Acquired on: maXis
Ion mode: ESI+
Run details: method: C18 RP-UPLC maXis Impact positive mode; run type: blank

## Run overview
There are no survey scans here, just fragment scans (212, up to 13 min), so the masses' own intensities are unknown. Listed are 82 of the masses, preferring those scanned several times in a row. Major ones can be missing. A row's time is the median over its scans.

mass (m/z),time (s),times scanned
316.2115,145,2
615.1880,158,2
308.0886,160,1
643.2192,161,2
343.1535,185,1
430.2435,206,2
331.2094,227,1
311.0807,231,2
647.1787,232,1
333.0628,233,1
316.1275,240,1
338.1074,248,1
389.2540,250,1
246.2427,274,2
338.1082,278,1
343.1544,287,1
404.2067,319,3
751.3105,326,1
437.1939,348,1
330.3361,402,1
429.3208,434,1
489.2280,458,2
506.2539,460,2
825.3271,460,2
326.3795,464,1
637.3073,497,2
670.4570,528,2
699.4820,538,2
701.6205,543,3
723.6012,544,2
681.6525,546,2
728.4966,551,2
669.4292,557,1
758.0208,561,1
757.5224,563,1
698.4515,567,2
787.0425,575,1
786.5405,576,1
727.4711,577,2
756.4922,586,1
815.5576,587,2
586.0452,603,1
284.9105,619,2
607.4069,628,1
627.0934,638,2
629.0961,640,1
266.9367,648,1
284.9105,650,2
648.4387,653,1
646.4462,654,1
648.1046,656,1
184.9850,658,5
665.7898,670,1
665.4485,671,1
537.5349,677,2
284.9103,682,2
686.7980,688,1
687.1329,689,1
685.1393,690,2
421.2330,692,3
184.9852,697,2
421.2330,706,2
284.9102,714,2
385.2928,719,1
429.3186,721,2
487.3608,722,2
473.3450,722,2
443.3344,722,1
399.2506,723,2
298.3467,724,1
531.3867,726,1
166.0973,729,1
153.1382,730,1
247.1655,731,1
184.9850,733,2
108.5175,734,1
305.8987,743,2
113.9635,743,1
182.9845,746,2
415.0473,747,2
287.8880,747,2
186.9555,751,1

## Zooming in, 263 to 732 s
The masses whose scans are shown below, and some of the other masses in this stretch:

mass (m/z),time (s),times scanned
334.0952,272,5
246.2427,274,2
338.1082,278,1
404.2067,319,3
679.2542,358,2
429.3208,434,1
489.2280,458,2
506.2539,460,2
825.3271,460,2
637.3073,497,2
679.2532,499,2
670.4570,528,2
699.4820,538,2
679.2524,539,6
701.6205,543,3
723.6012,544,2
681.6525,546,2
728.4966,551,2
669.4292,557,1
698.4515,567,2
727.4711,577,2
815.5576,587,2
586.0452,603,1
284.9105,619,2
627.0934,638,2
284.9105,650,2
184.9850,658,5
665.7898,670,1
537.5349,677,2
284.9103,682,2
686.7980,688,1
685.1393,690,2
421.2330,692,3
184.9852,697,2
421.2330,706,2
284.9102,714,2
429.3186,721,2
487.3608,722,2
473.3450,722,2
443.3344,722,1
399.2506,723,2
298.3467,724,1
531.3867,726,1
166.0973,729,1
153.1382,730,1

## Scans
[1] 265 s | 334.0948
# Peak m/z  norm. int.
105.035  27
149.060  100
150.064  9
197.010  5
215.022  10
Formula: undetermined. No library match.

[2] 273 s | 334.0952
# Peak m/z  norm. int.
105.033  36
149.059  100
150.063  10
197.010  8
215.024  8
Formula: undetermined. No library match.

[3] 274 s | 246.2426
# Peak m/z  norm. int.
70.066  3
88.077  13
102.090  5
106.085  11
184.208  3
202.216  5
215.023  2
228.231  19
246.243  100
Composition C14H32NO2+; not identified further. Estimated probability 1.00.
Assigned peaks:
- 184.208 C12H26N+ (C2H6O2 lost)
- 202.216 C12H28NO+ (C2H4O lost)
- 228.231 C14H30NO+ (H2O lost)
- 246.243 C14H32NO2+ precursor

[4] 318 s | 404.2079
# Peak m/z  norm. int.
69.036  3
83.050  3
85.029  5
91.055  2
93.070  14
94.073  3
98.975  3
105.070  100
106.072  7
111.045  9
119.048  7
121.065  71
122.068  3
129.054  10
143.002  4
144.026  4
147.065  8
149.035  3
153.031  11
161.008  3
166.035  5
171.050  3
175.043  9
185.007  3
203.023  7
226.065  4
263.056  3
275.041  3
Ion C22H30NO6+, likely [M+NH4]+ of C22H26O6; structure open. Estimated probability 0.93.
Assigned peaks:
- 85.029 C4H5O2+
- 93.070 C7H9+
- 105.070 C8H9+
- 111.045 C6H7O2+
- 119.048 C8H7O+
- 121.065 C8H9O+
- 129.054 C6H9O3+
- 147.065 C6H11O4+
- 166.035 C4H8NO6+
Candidates for C22H26O6 [M+NH4]+, with the chance of each:
- Cc1ccc(C2OC3COC(c4ccc(C)cc4)OC3C(C(O)CO)O2)cc1: 0.47
- Cc1ccc(C2OCC(C(O)C(O)C3COC(c4ccc(C)cc4)O3)O2)cc1: 0.09
- Cc1ccccc1C1OC2COC(c3ccccc3C)OC2C(C(O)CO)O1: 0.04
- Cc1ccc(C2OCC(C3OC(c4ccc(C)cc4)OC3C(O)CO)O2)cc1: 0.03
- none of these: 0.37

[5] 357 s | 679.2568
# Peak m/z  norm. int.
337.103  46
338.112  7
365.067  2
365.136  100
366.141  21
Candidate ion formulas, none certain: C33H43O15+ 0.19. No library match.

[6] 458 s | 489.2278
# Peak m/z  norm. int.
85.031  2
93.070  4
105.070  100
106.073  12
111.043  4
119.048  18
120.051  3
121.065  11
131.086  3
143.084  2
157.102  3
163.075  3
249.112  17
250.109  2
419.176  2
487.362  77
Best ion formula, uncertain: C30H33O6+. This ion alone may not settle the call. Estimated probability 0.83.
Assigned peaks:
- 105.070 C8H9+
- 111.043 C6H7O2+
- 119.048 C8H7O+
- 121.065 C8H9O+
- 249.112 C14H17O4+

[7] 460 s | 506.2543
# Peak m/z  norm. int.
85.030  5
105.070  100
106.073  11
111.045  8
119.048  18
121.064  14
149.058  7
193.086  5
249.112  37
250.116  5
[M+NH4]+ of C30H32O6; a weak lead is Cc1ccc(C2OCC(C3OC(c4ccc(C)cc4)OC4COC(c5ccc(C)cc5)OC43)O2)cc1 or something close to it. Estimated probability 0.51.
Assigned peaks:
- 85.030 C4H5O2+
- 105.070 C8H9+
- 111.045 C6H7O2+
- 119.048 C8H7O+
- 121.064 C8H9O+
- 149.058 C9H9O2+
- 193.086 C11H13O3+
- 249.112 C14H17O4+
Candidates for C30H32O6 [M+NH4]+, with the chance of each:
- Cc1ccc(C2OCC(C3OC(c4ccc(C)cc4)OC4COC(c5ccc(C)cc5)OC43)O2)cc1: 0.19
- none of these: 0.81

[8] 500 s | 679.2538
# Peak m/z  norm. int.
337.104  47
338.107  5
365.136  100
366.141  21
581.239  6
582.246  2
Candidate ion formulas, none certain: C40H39O10+ 0.15. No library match.

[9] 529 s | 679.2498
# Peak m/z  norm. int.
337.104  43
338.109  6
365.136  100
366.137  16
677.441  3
Candidate ion formulas, none certain: C29H43O18+ 0.09. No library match.

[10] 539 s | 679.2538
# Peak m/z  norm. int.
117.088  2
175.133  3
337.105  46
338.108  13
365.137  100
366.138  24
Candidate ion formulas, none certain: C40H39O10+ 0.29. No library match.

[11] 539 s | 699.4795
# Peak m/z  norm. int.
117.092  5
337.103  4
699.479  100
Best ion formula, uncertain: C38H69NO8P+. The selected precursor is its M+1 isotope peak. Estimated probability 0.70.

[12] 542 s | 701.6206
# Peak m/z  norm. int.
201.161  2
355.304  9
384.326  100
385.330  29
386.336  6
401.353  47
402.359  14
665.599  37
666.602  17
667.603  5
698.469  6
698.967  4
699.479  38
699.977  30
Best ion formula, uncertain: C44H81N2O4+. Estimated probability 0.67. Class: Fatty Acyls.
Assigned peaks:
- 355.304 C25H39O+
- 384.326 C26H42NO+
- 401.353 C26H45N2O+
- 402.359 C23H48NO4+
- 665.599 C44H77N2O2+ (2 H2O lost)
Candidates for C44H80N2O4 [M+H]+, with the chance of each:
- CCCCCCC(O)CCCCCCCCCCC(=O)NCc1cccc(CNC(=O)CCCCCCCCCCC(O)CCCCCC)c1: 0.28
- CCCCCCC(O)CCCCCCCCCCC(=O)NCc1ccc(CNC(=O)CCCCCCCCCCC(O)CCCCCC)cc1: 0.17
- CCCCCCCC(O)CCCCCCCCCC(=O)NCc1cccc(CNC(=O)CCCCCCCCCC(O)CCCCCCC)c1: 0.03
- none of these: 0.52

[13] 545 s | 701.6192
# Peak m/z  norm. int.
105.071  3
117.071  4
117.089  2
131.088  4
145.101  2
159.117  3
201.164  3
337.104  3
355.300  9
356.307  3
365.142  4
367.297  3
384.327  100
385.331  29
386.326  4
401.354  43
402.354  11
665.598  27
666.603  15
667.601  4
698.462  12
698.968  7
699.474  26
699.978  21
Best ion formula, uncertain: C44H81N2O4+. Estimated probability 0.67. Class: Fatty Acyls.
Assigned peaks:
- 131.088 C10H11+
- 384.327 C26H42NO+
- 401.354 C26H45N2O+
- 665.598 C44H77N2O2+ (2 H2O lost)
Candidates for C44H80N2O4 [M+H]+, with the chance of each:
- CCCCCCC(O)CCCCCCCCCCC(=O)NCc1cccc(CNC(=O)CCCCCCCCCCC(O)CCCCCC)c1: 0.28
- CCCCCCC(O)CCCCCCCCCCC(=O)NCc1ccc(CNC(=O)CCCCCCCCCCC(O)CCCCCC)cc1: 0.17
- CCCCCCCC(O)CCCCCCCCCC(=O)NCc1cccc(CNC(=O)CCCCCCCCCC(O)CCCCCCC)c1: 0.03
- none of these: 0.52

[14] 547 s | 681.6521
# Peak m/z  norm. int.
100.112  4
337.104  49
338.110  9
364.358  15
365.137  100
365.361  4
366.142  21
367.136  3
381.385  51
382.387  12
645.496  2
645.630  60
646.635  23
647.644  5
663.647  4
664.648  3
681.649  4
Ion C42H85N2O4+, likely [M+H]+ of C42H84N2O4; structure open.

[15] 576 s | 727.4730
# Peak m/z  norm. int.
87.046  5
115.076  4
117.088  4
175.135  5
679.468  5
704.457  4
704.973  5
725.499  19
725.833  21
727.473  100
Losses from the precursor: CH4S to 679.468. By mass alone: 87.046 C4H7O2+. Formula: undetermined. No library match.

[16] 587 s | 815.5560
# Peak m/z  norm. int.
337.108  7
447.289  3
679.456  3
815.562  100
Best ion formula, uncertain: C46H81NaO8P+. This ion alone may not settle the call.

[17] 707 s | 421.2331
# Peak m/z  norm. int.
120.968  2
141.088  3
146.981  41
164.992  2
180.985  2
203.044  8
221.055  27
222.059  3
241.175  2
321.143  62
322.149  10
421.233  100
Ion C18H39NaO7P+, likely [M+Na]+ of C18H39O7P; structure open. Estimated probability 0.99. Class: Organic phosphoric acids and derivatives.
Assigned peaks:
- 141.088 C6H14NaO2+
- 146.981 C2H5NaO4P+
- 203.044 C6H13NaO4P+
- 221.055 C6H15NaO5P+
- 321.143 C12H27NaO6P+
- 421.233 C18H39NaO7P+ precursor

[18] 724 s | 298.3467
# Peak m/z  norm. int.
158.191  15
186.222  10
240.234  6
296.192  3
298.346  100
Composition C20H44N+; not identified further. Estimated probability 1.00. Class: Organonitrogen compounds.
Assigned peaks:
- 158.191 C10H24N+
- 186.222 C12H28N+
- 298.346 C20H44N+ precursor

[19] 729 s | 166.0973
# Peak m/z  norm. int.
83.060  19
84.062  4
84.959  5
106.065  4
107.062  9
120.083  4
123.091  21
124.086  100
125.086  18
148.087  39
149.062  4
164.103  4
Ion C8H12N3O+, likely [M+H]+ of C8H11N3O; structure open. Estimated probability 0.92. Class: Organonitrogen compounds.
Assigned peaks:
- 83.060 C4H7N2+ (C4H5NO lost)
- 106.065 C7H8N+ (CH4N2O lost)
- 107.062 C6H7N2+ (C2H5NO lost)
- 123.091 C7H11N2+ (HNCO lost)
- 124.086 C6H10N3+ (C2H2O lost)
- 148.087 C8H10N3+ (H2O lost)
Candidates for C8H11N3O [M+H]+, with the chance of each:
- N-(4,6-dimethylpyrimidin-2-yl)acetamide, CC(=O)Nc1nc(C)cc(C)n1: 0.05
- N-(2,5-dimethylpyrimidin-4-yl)acetamide, CC(=O)Nc1nc(C)ncc1C (in silico): 0.05
- none of these: 0.90

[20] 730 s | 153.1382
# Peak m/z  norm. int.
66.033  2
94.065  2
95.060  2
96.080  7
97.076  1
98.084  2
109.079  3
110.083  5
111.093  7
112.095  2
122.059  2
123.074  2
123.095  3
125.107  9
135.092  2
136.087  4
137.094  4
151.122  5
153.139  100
Composition C9H17N2+; not identified further. Estimated probability 0.99.
Assigned peaks:
- 66.033 C4H4N+ (C5H13N lost)
- 94.065 C6H8N+ (C3H9N lost)
- 95.060 C5H7N2+ (C4H10 lost)
- 96.080 C6H10N+ (C3H7N lost)
- 97.076 C5H9N2+ (C4H8 lost)
- 111.093 C6H11N2+ (C3H6 lost)
- 125.107 C7H13N2+ (C2H4 lost)
- 153.139 C9H17N2+ precursor

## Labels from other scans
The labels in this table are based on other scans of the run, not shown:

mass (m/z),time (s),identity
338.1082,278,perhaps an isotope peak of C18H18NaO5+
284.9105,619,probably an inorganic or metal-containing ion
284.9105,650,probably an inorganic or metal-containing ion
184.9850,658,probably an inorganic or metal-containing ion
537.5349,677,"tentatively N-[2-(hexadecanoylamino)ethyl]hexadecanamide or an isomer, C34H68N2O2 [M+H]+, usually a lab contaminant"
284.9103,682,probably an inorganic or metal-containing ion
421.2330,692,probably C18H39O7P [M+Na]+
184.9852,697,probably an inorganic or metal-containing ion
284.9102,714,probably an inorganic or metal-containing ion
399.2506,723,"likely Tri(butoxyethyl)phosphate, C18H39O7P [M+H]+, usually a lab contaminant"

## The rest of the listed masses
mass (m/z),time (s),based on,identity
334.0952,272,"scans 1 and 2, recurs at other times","unlabelled (perhaps background, or a peak's tail)"
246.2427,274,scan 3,C14H32NO2+
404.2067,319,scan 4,probably C22H26O6 [M+NH4]+
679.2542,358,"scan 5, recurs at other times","unlabelled (perhaps background, or a peak's tail)"
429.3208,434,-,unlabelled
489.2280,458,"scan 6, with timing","probably [M+H]+ of the molecule that gives 506.2539 (C30H32O6), usually a lab contaminant"
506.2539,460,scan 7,"tentatively Cc1ccc(C2OCC(C3OC(c4ccc(C)cc4)OC4COC(c5ccc(C)cc5)OC43)O2)cc1 or an isomer, C30H32O6 [M+NH4]+, usually a lab contaminant"
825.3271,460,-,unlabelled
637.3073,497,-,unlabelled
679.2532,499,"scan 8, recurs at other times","unlabelled (perhaps background, or a peak's tail)"
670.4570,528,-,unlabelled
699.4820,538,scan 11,perhaps an isotope peak of C38H69NO8P+
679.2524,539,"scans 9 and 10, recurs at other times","unlabelled (perhaps background, or a peak's tail)"
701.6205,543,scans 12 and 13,tentatively C44H81N2O4+
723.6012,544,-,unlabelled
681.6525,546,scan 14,probably C42H84N2O4 [M+H]+
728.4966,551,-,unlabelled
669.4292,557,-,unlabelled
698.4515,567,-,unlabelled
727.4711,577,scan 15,unlabelled
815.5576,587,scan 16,tentatively C46H81NaO8P+
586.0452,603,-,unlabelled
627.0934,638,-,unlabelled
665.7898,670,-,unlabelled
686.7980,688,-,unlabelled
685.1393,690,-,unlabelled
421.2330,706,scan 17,probably C18H39O7P [M+Na]+
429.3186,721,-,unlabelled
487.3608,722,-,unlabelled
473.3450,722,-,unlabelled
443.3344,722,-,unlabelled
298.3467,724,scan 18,C20H44N+
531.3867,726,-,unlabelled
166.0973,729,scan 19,probably C8H11N3O [M+H]+
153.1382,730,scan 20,C9H17N2+

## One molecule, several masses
- At 460 s, 2 masses probably come from one molecule, tentatively Cc1ccc(C2OCC(C3OC(c4ccc(C)cc4)OC4COC(c5ccc(C)cc5)OC43)O2)cc1 or an isomer (C30H32O6), usually a lab contaminant: 506.2539 [M+NH4]+ and 489.2280 [M+H]+.